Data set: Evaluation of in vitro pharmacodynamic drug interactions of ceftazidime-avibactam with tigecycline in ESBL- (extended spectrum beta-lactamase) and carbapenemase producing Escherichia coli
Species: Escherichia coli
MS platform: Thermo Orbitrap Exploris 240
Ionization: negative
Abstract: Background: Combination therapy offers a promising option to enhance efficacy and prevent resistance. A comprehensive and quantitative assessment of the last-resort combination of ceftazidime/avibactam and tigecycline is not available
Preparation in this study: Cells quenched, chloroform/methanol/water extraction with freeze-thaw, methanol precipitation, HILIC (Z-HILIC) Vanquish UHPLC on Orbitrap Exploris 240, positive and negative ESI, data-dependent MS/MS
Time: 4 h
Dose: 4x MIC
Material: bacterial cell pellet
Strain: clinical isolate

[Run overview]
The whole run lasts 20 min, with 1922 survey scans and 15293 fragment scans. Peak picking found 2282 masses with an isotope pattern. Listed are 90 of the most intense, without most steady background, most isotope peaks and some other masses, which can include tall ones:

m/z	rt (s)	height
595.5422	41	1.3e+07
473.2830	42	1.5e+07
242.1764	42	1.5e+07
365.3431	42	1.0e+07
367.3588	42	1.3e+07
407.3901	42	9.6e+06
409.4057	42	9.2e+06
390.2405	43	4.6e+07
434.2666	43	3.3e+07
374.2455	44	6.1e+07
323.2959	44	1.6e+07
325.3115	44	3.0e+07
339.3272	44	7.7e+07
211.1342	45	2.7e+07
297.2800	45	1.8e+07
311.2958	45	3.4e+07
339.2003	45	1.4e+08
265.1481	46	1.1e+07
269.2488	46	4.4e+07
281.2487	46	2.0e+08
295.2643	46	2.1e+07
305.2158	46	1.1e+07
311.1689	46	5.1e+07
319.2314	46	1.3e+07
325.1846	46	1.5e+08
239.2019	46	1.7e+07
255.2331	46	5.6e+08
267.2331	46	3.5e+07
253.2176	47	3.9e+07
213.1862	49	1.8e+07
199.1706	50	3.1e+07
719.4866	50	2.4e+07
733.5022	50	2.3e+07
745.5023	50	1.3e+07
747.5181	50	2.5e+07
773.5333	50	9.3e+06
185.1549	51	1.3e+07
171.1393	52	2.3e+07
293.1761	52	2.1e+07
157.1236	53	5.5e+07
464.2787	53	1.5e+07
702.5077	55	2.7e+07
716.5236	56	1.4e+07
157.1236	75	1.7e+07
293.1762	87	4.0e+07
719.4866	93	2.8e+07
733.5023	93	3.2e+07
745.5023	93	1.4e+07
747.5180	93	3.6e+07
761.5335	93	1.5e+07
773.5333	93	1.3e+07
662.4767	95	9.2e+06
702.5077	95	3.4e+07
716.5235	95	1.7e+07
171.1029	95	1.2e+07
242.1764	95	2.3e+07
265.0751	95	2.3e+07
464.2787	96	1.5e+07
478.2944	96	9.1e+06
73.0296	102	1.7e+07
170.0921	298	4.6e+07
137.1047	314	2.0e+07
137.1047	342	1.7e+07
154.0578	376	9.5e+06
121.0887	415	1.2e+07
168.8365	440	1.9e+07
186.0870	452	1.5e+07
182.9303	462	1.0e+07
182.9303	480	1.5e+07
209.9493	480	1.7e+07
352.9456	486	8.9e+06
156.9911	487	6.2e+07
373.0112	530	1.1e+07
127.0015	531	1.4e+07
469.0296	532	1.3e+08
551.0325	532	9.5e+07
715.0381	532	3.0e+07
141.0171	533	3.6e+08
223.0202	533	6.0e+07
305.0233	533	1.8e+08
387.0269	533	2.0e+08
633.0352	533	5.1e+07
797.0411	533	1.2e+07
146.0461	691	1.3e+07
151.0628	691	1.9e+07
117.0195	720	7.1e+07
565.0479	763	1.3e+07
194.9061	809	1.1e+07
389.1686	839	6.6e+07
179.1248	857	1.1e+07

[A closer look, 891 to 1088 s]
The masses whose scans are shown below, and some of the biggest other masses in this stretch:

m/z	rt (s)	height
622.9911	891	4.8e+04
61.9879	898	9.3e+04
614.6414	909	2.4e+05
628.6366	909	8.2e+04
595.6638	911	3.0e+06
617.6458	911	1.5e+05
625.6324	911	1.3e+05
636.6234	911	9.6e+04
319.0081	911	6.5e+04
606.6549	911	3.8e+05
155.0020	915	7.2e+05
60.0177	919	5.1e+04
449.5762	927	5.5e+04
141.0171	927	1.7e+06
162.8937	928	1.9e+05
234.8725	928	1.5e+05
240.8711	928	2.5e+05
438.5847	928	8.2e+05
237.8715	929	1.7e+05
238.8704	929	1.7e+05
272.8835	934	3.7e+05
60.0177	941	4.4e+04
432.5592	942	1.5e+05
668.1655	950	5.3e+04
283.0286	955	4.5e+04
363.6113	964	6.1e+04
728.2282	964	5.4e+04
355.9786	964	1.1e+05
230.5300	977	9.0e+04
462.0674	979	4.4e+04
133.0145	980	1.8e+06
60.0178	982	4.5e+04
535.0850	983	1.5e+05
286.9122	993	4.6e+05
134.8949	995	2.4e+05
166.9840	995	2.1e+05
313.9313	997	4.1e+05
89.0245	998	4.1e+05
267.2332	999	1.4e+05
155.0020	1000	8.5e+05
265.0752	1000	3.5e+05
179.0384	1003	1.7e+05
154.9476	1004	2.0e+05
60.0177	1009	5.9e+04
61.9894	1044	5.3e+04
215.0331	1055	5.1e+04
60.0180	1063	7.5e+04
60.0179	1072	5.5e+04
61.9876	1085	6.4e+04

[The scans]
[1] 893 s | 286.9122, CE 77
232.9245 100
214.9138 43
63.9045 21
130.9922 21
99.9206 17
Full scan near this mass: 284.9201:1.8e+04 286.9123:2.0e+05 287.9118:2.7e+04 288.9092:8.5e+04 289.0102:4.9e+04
Reads as inorganic or metal-containing ion.

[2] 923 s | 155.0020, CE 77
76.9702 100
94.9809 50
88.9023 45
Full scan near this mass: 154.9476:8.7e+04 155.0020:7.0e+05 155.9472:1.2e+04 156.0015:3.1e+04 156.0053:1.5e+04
Ion formula C3H7O5S-; adduct and structure open.
Peak assignments: m/z 94.9809 CH3O3S- (C2H4O2 lost); m/z 76.9702 CHO2S- (C2H6O3 lost)

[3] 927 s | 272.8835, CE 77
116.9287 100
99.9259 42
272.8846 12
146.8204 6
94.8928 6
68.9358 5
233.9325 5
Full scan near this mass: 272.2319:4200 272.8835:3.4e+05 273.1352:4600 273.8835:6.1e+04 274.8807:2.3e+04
Reads as inorganic or metal-containing ion.

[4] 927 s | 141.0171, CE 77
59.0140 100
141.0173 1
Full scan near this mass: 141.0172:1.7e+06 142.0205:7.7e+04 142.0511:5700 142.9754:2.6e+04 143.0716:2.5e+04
Ion formula probably C4H6NaO4-. Another ion of the same compound would help confirm this.
Peak assignments: m/z 141.0173 precursor; m/z 59.0140 C2H3O2- (C2H3NaO2 lost)

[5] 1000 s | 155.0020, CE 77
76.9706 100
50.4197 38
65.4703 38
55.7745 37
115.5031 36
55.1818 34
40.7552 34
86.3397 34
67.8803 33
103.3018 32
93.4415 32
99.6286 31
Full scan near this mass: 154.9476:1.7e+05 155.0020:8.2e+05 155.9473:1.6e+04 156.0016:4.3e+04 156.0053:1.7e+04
Ion formula C3H7O5S-; adduct and structure open. A better scan would help confirm this.

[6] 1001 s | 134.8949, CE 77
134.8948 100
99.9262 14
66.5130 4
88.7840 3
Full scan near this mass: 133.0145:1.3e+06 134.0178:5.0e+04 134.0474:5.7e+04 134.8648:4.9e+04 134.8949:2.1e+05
Reads as inorganic or metal-containing ion. A better scan would help confirm this.

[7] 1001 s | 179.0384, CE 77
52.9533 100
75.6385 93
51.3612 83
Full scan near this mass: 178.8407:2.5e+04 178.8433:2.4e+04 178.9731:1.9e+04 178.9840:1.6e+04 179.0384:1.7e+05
Ion formula probably C6H11O4S-. A better scan would help confirm this. Much of the strong signal is not assigned to this ion.

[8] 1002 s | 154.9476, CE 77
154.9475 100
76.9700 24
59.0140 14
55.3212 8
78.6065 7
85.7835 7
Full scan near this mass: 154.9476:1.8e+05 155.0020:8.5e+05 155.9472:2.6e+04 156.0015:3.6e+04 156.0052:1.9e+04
Ion formula probably C2H3O4S2-. A better scan would help confirm this. The spectrum may be mixed.
Peak assignments: m/z 154.9475 precursor; m/z 76.9700 CHO2S- (CH2O2S lost); m/z 59.0140 C2H3O2- (O2S2 lost)

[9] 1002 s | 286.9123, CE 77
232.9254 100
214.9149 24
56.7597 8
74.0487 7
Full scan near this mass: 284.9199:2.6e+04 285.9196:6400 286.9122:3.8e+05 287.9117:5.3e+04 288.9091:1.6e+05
Reads as inorganic or metal-containing ion. A better scan would help confirm this.

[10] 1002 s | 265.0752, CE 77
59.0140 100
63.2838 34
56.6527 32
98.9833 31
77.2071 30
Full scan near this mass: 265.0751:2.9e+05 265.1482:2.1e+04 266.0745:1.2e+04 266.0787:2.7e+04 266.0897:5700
Ion formula C10H17O6S-; adduct and structure open. A better scan would help confirm this. Much of the strong signal is not assigned to this ion.

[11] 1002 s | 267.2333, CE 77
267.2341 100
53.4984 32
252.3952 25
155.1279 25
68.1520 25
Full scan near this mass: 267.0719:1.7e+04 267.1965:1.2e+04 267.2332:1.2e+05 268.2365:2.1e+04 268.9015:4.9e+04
Ion formula probably C17H31O2-. A better scan would help confirm this. Much of the strong signal is not assigned to this ion.

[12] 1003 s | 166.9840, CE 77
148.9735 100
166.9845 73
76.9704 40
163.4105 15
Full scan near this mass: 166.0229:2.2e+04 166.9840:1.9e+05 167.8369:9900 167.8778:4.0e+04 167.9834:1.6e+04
Reads as inorganic or metal-containing ion.

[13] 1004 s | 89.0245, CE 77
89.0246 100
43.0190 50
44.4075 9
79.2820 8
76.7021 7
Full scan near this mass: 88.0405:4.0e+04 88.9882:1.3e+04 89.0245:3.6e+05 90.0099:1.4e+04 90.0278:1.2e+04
Ion formula C3H5O3-; adduct and structure open. A better scan would help confirm this.
Peak assignments: m/z 89.0246 precursor; m/z 43.0190 C2H3O- (CH2O2 lost)

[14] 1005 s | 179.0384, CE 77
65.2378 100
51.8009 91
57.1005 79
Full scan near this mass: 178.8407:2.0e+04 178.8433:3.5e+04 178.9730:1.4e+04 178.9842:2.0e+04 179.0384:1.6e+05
Ion formula probably C6H11O4S-. A better scan would help confirm this. Much of the strong signal is not assigned to this ion.

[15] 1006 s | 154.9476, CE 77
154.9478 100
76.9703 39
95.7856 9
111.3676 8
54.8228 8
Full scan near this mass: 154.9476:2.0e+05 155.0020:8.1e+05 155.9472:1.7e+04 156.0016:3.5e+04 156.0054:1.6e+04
Ion formula probably C2H3O4S2-. A better scan would help confirm this. The spectrum may be mixed.
Peak assignments: m/z 154.9478 precursor; m/z 76.9703 CHO2S- (CH2O2S lost)

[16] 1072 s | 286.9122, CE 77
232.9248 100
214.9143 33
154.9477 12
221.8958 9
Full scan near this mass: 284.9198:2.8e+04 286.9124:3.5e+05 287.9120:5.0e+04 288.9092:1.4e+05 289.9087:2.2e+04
Reads as inorganic or metal-containing ion. A better scan would help confirm this.

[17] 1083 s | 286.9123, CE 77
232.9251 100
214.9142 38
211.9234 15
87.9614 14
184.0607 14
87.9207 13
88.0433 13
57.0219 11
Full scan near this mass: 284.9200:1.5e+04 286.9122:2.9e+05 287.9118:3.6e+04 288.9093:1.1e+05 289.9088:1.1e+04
Reads as inorganic or metal-containing ion.

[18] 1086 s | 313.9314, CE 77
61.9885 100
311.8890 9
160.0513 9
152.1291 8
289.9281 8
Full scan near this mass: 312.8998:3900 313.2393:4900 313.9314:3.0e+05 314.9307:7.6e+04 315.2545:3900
Reads as inorganic or metal-containing ion. A better scan would help confirm this.

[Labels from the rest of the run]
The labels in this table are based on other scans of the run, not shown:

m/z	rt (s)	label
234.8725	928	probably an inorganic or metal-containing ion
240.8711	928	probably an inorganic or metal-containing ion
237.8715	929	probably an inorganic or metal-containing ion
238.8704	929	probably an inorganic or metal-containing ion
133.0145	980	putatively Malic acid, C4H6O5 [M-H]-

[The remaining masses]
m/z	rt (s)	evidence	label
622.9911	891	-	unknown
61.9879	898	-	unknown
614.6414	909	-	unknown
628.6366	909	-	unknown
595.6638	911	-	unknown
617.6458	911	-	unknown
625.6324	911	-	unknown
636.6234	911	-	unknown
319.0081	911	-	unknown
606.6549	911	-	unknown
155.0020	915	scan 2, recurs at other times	C3H7O5S- (perhaps background, or a peak's tail)
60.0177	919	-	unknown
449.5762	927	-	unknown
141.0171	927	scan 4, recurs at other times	tentatively C4H6NaO4- (perhaps background, or a peak's tail)
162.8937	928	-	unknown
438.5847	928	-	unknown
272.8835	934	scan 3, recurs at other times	probably an inorganic or metal-containing ion (perhaps background, or a peak's tail)
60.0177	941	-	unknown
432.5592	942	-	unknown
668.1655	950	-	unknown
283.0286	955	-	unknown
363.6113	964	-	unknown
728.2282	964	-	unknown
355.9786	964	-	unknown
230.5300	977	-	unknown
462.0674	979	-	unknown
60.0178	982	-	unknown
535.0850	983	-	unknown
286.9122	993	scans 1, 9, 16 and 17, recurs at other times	probably an inorganic or metal-containing ion (perhaps background, or a peak's tail)
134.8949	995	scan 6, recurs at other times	probably an inorganic or metal-containing ion (perhaps background, or a peak's tail)
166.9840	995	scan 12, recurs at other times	probably an inorganic or metal-containing ion (perhaps background, or a peak's tail)
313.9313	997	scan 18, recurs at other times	probably an inorganic or metal-containing ion (perhaps background, or a peak's tail)
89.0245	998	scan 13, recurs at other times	probably C3H5O3- (perhaps background, or a peak's tail)
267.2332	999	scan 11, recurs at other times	tentatively C17H31O2- (the spectrum may be mixed) (perhaps background, or a peak's tail)
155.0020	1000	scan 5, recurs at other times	probably C3H7O5S- (perhaps background, or a peak's tail)
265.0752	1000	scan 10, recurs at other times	probably C10H17O6S- (the spectrum may be mixed) (perhaps background, or a peak's tail)
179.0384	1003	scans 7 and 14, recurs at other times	tentatively C6H11O4S- (the spectrum may be mixed) (perhaps background, or a peak's tail)
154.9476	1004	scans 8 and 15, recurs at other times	tentatively C2H3O4S2- (the spectrum may be mixed) (perhaps background, or a peak's tail)
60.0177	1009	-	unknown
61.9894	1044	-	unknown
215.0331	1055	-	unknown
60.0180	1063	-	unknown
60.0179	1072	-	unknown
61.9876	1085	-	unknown